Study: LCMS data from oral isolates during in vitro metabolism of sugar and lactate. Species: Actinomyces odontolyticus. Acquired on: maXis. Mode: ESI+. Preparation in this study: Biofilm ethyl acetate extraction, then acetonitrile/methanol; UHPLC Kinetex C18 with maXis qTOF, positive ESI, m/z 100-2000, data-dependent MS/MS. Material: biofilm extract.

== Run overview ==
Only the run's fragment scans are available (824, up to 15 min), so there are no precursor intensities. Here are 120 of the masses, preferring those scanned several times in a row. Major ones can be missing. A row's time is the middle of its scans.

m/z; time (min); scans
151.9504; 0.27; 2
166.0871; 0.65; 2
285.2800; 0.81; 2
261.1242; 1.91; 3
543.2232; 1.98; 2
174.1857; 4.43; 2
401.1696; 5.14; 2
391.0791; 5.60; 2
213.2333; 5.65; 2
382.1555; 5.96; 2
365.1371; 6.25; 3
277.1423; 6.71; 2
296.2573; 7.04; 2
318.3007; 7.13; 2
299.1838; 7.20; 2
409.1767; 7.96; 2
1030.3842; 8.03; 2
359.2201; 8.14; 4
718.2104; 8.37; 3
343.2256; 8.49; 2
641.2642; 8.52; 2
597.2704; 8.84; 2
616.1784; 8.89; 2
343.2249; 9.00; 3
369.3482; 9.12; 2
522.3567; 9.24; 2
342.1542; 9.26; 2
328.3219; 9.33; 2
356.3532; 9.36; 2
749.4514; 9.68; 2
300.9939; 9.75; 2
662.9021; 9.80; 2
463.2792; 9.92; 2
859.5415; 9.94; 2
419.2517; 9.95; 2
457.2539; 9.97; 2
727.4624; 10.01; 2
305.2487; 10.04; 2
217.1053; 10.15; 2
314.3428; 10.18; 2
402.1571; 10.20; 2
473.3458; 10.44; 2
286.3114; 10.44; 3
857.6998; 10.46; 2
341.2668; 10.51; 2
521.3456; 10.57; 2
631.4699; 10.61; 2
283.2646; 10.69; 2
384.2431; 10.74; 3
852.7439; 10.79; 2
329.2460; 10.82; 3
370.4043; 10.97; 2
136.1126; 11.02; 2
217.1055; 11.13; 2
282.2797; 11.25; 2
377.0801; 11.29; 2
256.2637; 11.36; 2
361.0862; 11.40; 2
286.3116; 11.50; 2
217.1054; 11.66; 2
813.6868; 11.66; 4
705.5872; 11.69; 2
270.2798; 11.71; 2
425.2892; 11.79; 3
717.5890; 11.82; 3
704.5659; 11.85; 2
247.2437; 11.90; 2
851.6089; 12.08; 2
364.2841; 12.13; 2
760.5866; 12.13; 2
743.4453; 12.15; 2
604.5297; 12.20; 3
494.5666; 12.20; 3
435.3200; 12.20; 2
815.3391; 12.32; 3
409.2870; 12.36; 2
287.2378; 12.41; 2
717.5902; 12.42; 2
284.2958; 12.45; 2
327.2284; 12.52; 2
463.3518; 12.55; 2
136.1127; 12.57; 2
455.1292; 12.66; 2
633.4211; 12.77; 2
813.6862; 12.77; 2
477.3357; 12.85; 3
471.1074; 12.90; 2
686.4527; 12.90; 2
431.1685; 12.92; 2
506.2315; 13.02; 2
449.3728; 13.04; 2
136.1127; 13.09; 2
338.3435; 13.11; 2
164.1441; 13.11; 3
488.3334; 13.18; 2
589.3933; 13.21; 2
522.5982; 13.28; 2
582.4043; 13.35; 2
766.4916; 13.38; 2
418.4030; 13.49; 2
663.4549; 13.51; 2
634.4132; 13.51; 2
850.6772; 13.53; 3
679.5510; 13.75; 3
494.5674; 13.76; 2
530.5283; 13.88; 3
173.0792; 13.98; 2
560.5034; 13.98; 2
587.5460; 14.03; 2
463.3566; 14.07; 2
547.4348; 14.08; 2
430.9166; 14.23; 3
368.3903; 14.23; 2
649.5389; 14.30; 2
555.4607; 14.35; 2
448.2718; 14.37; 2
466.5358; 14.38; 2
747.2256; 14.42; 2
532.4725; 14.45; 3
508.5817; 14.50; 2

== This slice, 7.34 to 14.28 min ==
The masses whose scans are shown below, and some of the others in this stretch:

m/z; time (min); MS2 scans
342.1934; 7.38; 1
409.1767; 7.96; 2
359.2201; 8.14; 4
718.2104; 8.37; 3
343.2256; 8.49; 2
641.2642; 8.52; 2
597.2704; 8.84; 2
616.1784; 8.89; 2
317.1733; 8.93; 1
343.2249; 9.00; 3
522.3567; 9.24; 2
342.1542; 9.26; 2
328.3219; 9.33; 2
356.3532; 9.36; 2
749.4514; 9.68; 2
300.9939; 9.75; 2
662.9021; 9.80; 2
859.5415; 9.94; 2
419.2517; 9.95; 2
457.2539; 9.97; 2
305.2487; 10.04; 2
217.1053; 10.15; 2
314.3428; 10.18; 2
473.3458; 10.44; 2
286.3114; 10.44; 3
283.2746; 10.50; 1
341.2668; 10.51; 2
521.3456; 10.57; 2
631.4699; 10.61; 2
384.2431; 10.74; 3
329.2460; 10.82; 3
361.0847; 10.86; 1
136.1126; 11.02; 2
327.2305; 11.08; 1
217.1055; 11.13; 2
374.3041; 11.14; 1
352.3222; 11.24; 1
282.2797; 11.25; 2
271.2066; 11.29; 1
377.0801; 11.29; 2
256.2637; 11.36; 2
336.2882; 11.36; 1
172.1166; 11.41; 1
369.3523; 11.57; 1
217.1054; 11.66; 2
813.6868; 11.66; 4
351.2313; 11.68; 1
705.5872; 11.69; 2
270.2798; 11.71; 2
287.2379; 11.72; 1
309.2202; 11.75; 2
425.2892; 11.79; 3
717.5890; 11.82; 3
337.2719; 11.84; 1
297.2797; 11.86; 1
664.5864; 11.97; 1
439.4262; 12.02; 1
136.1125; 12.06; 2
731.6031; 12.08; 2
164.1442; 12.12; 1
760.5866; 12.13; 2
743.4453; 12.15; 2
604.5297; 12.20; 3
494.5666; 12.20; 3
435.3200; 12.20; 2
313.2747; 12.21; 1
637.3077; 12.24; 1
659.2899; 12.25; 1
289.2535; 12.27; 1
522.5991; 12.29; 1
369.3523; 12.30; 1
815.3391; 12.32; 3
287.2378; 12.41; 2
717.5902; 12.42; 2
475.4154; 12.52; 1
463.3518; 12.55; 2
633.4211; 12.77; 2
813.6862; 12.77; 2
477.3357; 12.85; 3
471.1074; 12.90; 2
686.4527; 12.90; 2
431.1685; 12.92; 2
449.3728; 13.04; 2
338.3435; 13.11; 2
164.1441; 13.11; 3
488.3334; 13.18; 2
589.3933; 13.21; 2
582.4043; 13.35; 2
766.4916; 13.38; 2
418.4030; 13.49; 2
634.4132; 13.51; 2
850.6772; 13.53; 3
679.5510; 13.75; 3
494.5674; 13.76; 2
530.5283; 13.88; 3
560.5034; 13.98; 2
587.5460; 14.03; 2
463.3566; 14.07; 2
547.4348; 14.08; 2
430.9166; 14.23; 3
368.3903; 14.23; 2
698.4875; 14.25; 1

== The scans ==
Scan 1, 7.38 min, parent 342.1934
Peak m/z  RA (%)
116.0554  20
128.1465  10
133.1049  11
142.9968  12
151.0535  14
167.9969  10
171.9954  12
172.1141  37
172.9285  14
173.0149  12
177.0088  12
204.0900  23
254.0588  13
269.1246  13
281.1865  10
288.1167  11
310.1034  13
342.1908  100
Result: Low-mass fragments fit 142.9968 C5H3O5+.

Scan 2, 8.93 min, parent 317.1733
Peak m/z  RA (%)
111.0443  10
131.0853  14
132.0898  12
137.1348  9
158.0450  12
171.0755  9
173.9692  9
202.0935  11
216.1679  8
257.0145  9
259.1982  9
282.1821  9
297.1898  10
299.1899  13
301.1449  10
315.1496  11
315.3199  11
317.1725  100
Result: Best ion formula, uncertain: C17H26NaO4+. Another ion of the same compound would help confirm this.

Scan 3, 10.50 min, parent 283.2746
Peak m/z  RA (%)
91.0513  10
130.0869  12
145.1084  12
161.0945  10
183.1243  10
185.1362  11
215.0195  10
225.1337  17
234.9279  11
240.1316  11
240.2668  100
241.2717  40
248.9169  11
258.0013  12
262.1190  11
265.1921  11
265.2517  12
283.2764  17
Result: Mass differences fit HNCO to 240.2668.

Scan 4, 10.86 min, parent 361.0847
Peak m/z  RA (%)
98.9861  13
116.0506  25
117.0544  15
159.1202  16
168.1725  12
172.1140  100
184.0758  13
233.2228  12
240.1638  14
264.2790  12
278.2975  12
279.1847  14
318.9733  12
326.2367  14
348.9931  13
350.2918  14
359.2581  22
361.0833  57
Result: No confident match or formula.

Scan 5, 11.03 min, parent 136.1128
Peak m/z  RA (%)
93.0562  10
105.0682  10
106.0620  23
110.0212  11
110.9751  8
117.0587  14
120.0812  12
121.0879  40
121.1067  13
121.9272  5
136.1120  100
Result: Ion formula C9H14N+; adduct and structure open.

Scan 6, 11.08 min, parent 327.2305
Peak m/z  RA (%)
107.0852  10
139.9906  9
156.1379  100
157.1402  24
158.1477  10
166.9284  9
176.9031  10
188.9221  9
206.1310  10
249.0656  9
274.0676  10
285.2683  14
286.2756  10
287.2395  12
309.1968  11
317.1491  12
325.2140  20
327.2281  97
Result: Best ion formula, uncertain: C20H32NaO2+. Another ion of the same compound would help confirm this. Some main peaks are unassigned, so the spectrum may be mixed.

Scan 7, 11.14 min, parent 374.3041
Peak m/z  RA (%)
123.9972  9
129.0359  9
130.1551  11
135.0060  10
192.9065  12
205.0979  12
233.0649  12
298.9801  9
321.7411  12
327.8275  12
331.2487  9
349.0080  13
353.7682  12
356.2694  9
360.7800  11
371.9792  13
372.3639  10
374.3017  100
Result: Best ion formula, uncertain: C22H41NNaO2+. Another ion of the same compound would help confirm this.

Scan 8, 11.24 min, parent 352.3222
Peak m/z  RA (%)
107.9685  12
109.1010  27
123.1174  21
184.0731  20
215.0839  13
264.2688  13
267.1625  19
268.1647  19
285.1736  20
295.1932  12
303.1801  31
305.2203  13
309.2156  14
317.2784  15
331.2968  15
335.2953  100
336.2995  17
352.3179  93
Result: Best ion formula, uncertain: C22H42NO2+. Some main peaks are unassigned, so the spectrum may be mixed.

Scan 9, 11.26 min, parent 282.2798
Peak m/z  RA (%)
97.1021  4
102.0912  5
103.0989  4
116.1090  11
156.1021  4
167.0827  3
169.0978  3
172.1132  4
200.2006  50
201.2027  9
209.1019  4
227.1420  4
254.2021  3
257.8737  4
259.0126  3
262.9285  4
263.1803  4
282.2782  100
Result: Likely formula C18H35NO ([M+H]+, ion C18H36NO+).
Peaks: 97.1021 C7H13+; 102.0912 C5H12NO+; 200.2006 C12H26NO+ loss of C6H10; 282.2782 C18H36NO+ precursor

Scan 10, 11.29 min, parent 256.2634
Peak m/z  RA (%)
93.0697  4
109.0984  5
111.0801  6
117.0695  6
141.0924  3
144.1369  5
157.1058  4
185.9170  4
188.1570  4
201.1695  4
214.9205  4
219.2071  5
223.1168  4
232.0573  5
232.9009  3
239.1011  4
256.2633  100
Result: Best ion formula, uncertain: C16H34NO+. This scan alone may not settle the call.

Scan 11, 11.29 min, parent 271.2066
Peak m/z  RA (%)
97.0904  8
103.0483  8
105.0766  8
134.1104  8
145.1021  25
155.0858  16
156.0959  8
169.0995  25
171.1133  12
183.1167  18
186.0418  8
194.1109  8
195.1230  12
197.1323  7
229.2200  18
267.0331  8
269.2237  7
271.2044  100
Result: Ion formula C19H27O+; adduct and structure open. This scan alone may not settle the call.

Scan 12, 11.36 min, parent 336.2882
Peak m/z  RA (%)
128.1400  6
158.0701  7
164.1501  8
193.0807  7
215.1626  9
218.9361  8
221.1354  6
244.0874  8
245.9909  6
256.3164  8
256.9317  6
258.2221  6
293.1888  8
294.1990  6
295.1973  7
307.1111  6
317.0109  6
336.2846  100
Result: Ion formula C19H39NNaO2+; adduct and structure open. Another ion of the same compound would help confirm this.

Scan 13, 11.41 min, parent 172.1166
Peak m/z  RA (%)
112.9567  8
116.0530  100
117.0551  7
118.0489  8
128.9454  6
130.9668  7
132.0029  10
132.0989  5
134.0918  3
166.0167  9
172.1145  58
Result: Ion formula C9H18NS+; adduct and structure open. This scan alone may not settle the call.
Peaks: 116.0530 C5H10NS+ loss of C4H8; 172.1145 C9H18NS+ precursor
Candidates for C9H17NS [M+H]+, with the chance of each: CC1=NC(CC(C)C)SC1C: 0.12; something else: 0.88

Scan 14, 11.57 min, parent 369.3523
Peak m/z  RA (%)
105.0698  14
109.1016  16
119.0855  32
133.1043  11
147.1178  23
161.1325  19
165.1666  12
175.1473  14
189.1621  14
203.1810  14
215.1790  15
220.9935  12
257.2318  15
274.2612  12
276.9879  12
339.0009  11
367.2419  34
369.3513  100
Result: Ion formula C27H45+; adduct and structure open. This scan alone may not settle the call.

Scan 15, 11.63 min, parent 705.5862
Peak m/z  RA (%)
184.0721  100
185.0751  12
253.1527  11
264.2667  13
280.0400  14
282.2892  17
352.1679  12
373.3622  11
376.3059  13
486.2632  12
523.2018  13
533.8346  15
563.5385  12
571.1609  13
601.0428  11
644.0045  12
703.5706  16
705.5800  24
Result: Best ion formula, uncertain: C39H82N2O6P+. This scan alone may not settle the call.
Peaks: 184.0721 C5H15NO4P+; 253.1527 C13H21N2O3+; 264.2667 C18H34N+

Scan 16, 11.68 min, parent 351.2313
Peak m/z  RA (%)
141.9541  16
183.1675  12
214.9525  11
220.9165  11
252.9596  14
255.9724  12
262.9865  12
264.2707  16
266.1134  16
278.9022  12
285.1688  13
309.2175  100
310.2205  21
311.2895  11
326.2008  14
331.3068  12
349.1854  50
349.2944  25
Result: Best ion formula, uncertain: C22H32NaO2+. Another ion of the same compound would help confirm this. Some main peaks are unassigned, so the spectrum may be mixed.

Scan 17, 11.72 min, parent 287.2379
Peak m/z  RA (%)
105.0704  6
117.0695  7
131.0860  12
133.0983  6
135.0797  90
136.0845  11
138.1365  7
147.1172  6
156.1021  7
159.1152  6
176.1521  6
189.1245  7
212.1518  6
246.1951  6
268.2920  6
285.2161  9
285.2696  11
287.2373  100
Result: Best ion formula, uncertain: C20H31O+.
Peaks: 105.0704 C8H9+; 117.0695 C9H9+; 131.0860 C10H11+; 135.0797 C9H11O+; 147.1172 C11H15+; 159.1152 C12H15+; 287.2373 C20H31O+ precursor
Candidates for C20H30O [M+H]+, with the chance of each: Dolabellatrienone, CC1=CCC2(C)CC(=O)C(=C(C)C)C2CCC(C)=CCC1: 0.11; CC12C=CC3(CCC4C(C)(C)CCCC4(C)C3CC1)C2=O: 0.09; COc1cccc(C(C)C=C2CC(C)CCC2C(C)C)c1: 0.04; something else: 0.76

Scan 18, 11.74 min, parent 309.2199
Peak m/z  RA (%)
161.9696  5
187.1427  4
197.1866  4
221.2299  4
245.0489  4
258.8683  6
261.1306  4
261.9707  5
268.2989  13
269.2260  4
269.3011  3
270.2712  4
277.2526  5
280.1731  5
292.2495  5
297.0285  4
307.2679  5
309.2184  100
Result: Best ion formula, uncertain: C20H30NaO+. Another ion of the same compound would help confirm this.

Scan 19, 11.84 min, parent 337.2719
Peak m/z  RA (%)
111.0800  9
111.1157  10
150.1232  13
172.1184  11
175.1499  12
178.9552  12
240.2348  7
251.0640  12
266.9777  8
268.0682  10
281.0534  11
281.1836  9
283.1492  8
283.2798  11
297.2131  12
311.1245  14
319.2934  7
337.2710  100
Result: Ion formula C19H38NaO3+; adduct and structure open. Another ion of the same compound would help confirm this.

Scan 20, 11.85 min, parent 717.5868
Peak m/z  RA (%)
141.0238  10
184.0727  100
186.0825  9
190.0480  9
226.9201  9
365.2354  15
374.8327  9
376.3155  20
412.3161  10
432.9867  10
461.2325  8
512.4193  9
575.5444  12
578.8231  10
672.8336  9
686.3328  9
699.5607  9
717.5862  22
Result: Tentatively the lipid SM 35:1;O2 (C40H81N2O6P, [M+H]+). This scan alone may not settle the call.
Peaks: 184.0727 C5H15NO4P+; 412.3161 C20H47NO5P+; 512.4193 C30H59NO3P+; 717.5862 C40H82N2O6P+ precursor

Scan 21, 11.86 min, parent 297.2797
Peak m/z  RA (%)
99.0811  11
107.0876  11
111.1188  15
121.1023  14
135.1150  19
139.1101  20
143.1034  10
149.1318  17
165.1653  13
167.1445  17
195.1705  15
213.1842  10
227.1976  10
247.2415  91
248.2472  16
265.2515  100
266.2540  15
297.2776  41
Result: Likely formula C19H36O2 ([M+H]+, ion C19H37O2+).
Peaks: 99.0811 C6H11O+; 121.1023 C9H13+; 135.1150 C10H15+; 139.1101 C9H15O+; 149.1318 C11H17+; 165.1653 C12H21+; 167.1445 C11H19O+; 213.1842 C13H25O2+ loss of C6H12; 227.1976 C14H27O2+ loss of C5H10; 247.2415 C18H31+; 265.2515 C18H33O+ loss of CH4O; 297.2776 C19H37O2+ precursor

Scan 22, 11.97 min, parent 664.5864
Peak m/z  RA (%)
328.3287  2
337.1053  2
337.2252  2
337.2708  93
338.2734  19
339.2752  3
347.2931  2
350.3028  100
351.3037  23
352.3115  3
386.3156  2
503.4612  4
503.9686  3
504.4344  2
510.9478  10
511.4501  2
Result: Best ion formula, uncertain: C39H79NNaO5+.

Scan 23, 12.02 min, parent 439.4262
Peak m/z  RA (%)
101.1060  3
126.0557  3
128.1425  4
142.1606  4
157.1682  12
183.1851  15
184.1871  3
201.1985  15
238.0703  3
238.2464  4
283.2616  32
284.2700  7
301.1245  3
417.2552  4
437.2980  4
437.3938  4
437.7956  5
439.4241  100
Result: Low-mass fragments fit 157.1682 C9H21N2+, 142.1606 C9H20N+, 128.1425 C8H18N+, 101.1060 C5H13N2+.

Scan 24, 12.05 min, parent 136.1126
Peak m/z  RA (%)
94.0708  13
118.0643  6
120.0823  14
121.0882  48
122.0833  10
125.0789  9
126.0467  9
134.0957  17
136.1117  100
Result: Ion formula C9H14N+; adduct and structure open. This scan alone may not settle the call.

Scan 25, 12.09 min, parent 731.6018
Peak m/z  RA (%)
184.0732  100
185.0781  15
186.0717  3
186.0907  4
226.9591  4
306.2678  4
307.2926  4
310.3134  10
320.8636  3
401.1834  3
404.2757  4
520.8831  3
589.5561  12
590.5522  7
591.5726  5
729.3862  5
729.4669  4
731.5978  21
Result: Best ion formula, uncertain: C41H84N2O6P+. Class: Sphingolipids. This scan alone may not settle the call.
Peaks: 310.3134 C20H40NO+; 590.5522 C38H72NO3+; 731.5978 C41H84N2O6P+ precursor

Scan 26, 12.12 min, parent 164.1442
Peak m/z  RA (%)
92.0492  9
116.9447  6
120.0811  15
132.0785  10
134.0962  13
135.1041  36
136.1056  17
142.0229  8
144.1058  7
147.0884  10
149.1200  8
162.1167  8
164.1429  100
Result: Likely formula C11H17N ([M+H]+, ion C11H18N+).
Peaks: 92.0492 C6H6N+ loss of C5H12; 120.0811 C8H10N+ loss of C3H8; 134.0962 C9H12N+ loss of C2H6; 164.1429 C11H18N+ precursor
Candidates for C11H17N [M+H]+, with the chance of each: N,N-diethyl-3-methylaniline, CCN(CC)c1cccc(C)c1: 0.11; 2-butan-2-yl-4,5-dimethylpyridine, CCC(C)c1cc(C)c(C)cn1: 0.04; N,N-diethyl-4-methylaniline, CCN(CC)c1ccc(C)cc1: 0.03; something else: 0.82

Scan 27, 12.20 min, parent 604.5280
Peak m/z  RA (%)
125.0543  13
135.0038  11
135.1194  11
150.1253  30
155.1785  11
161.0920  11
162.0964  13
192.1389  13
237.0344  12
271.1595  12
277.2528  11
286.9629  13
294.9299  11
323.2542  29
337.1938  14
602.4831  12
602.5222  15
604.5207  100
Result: Ion formula C36H71NNaO4+; adduct and structure open. Another ion of the same compound would help confirm this.

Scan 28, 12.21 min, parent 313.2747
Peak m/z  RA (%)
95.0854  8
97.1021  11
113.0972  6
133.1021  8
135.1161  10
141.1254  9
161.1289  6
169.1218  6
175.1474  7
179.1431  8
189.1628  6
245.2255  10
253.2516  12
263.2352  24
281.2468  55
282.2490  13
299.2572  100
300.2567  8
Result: Likely formula C19H36O3 ([M+H]+, ion C19H37O3+). Class: Fatty Acyls.
Peaks: 95.0854 C7H11+; 97.1021 C7H13+; 113.0972 C7H13O+; 133.1021 C10H13+; 135.1161 C10H15+; 141.1254 C9H17O+; 169.1218 C10H17O2+; 245.2255 C18H29+; 253.2516 C17H33O+ loss of C2H4O2; 263.2352 C18H31O+; 281.2468 C18H33O2+ loss of CH4O; 299.2572 C18H35O3+ loss of CH2
Candidates for C19H36O3 [M+H]+, with the chance of each: Methyl 10-oxooctadecanoate, CCCCCCCCC(=O)CCCCCCCCC(=O)OC: 0.44; something else: 0.56

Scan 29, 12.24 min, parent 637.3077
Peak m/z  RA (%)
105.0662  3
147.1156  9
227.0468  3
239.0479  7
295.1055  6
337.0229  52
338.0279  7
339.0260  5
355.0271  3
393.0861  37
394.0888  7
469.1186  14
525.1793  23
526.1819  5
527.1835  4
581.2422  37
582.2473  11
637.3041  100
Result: Best ion formula, uncertain: C33H51O8P2+.
Peaks: 147.1156 C11H15+; 393.0861 C15H23O8P2+; 469.1186 C21H27O8P2+; 525.1793 C25H35O8P2+; 581.2422 C29H43O8P2+ loss of C4H8; 637.3041 C33H51O8P2+ precursor
Candidates for C33H50O8P2 [M+H]+, with the chance of each: CC(C)(C)c1ccc(OP2(=O)OCC3(CO2)COP(=O)(Oc2ccc(C(C)(C)C)cc2C(C)(C)C)OC3)c(C(C)(C)C)c1: 0.47; something else: 0.53

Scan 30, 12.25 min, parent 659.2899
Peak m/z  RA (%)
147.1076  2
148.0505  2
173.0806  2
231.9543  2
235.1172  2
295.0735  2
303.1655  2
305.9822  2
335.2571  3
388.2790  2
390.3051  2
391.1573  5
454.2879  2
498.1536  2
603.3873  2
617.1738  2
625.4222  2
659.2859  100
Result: Likely formula C33H50O8P2 ([M+Na]+, ion C33H50NaO8P2+). Another ion of the same compound would help confirm this.
Peaks: 173.0806 C8H13O4+; 659.2859 C33H50NaO8P2+ precursor

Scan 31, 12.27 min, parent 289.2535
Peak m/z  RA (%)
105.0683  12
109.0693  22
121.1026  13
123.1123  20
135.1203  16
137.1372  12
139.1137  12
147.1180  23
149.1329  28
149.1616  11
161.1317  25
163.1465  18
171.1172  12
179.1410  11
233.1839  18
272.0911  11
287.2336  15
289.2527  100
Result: Ion formula C20H33O+; adduct and structure open.

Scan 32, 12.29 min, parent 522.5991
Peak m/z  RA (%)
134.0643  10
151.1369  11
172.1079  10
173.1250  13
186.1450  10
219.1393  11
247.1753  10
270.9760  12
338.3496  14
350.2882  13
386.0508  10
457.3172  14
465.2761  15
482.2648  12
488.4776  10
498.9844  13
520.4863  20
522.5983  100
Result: Best ion formula, uncertain: C36H76N+. Some main peaks are unassigned, so the spectrum may be mixed.

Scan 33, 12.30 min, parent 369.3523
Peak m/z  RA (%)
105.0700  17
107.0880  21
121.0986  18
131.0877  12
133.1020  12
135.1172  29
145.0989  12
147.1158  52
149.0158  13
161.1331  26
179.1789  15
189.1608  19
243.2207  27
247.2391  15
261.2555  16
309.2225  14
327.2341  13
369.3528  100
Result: Best ion formula, uncertain: C27H45+.

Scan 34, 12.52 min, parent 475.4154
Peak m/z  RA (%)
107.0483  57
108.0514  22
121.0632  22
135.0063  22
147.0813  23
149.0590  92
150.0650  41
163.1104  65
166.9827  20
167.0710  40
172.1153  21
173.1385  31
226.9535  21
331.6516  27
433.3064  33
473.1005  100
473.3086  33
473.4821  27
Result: Best ion formula, uncertain: C31H55O3+.

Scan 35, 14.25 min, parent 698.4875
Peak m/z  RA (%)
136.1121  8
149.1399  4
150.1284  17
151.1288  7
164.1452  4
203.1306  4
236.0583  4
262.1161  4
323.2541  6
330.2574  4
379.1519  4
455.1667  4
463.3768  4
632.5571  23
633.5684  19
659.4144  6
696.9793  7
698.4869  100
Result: Low-mass fragments fit 150.1284 C10H16N+, 149.1399 C5H17N4O+.

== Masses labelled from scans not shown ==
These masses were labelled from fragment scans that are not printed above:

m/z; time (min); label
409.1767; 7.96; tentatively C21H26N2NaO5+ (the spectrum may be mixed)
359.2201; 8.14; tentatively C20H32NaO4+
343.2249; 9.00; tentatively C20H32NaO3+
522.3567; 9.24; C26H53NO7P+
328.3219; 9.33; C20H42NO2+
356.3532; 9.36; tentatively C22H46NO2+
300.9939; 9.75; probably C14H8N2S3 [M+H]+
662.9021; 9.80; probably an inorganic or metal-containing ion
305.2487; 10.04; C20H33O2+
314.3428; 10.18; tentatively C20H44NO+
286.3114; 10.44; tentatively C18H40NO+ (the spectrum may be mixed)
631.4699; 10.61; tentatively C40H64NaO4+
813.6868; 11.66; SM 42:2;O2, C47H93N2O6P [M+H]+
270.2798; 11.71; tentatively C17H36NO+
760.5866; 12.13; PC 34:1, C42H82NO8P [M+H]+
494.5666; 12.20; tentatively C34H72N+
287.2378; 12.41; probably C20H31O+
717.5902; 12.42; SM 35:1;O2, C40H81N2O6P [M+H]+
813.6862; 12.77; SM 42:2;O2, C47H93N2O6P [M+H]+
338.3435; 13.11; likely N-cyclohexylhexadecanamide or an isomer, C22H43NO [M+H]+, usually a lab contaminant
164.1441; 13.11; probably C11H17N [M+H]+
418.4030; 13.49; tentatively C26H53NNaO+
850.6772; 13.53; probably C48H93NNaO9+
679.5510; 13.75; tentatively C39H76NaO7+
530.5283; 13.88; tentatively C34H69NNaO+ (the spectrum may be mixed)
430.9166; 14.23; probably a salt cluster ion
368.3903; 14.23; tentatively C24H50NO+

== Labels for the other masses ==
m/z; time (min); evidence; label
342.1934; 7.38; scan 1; not assigned
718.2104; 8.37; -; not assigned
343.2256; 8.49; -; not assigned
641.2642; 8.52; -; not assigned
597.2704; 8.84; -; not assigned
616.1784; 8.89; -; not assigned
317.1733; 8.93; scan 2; tentatively C17H26NaO4+
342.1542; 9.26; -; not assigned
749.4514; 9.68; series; likely an ethoxylated polymer, in a series with steps of C2H4O
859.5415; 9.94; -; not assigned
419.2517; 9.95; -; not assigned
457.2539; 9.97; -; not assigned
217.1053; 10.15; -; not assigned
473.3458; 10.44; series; likely an ethoxylated polymer, in a series with steps of C2H4O
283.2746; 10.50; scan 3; not assigned
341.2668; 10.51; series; likely an ethoxylated polymer, in a series with steps of C2H4O
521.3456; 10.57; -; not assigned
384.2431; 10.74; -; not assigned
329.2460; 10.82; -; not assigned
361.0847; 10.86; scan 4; not assigned
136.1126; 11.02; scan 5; probably C9H14N+
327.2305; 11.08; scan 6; tentatively C20H32NaO2+ (the spectrum may be mixed)
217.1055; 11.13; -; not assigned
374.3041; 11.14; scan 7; tentatively C22H41NNaO2+
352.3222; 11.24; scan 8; tentatively C22H42NO2+ (the spectrum may be mixed)
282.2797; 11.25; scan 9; probably C18H35NO [M+H]+
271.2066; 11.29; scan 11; probably C19H27O+
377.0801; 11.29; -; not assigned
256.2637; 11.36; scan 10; tentatively C16H34NO+
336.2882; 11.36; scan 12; probably C19H39NNaO2+
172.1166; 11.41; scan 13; probably C9H18NS+
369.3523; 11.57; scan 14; probably C27H45+
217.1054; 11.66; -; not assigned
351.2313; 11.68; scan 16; tentatively C22H32NaO2+ (the spectrum may be mixed)
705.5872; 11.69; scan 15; tentatively C39H82N2O6P+
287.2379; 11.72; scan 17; tentatively C20H31O+
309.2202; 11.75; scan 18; tentatively C20H30NaO+
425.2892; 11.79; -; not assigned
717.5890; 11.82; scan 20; tentatively SM 35:1;O2, C40H81N2O6P [M+H]+
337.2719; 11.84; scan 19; probably C19H38NaO3+
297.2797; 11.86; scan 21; probably C19H36O2 [M+H]+
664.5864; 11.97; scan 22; tentatively C39H79NNaO5+
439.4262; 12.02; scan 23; not assigned
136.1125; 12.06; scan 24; probably C9H14N+
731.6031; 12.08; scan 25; tentatively C41H84N2O6P+
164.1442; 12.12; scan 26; probably C11H17N [M+H]+
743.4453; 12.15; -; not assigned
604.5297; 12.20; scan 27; probably C36H71NNaO4+
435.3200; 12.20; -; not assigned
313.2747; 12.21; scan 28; probably C19H36O3 [M+H]+
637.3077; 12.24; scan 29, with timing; probably [M+H]+ of the molecule that gives 659.2899 (C33H50O8P2)
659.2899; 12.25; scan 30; probably C33H50O8P2 [M+Na]+
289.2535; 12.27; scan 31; probably C20H33O+
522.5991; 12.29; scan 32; tentatively C36H76N+ (the spectrum may be mixed)
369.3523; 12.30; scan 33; tentatively C27H45+
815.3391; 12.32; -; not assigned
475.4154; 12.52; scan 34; tentatively C31H55O3+
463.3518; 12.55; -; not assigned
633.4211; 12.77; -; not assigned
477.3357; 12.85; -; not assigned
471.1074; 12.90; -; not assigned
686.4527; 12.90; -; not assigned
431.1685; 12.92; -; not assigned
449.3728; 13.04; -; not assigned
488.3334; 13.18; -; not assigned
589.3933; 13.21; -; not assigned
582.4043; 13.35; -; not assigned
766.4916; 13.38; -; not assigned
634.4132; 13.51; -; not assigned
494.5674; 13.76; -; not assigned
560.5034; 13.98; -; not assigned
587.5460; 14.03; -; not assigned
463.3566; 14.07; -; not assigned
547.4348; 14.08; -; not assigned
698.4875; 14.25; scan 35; not assigned

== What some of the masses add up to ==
- At 12.25 min, 2 masses probably come from one molecule, C33H50O8P2: 659.2899 [M+Na]+ and 637.3077 [M+H]+.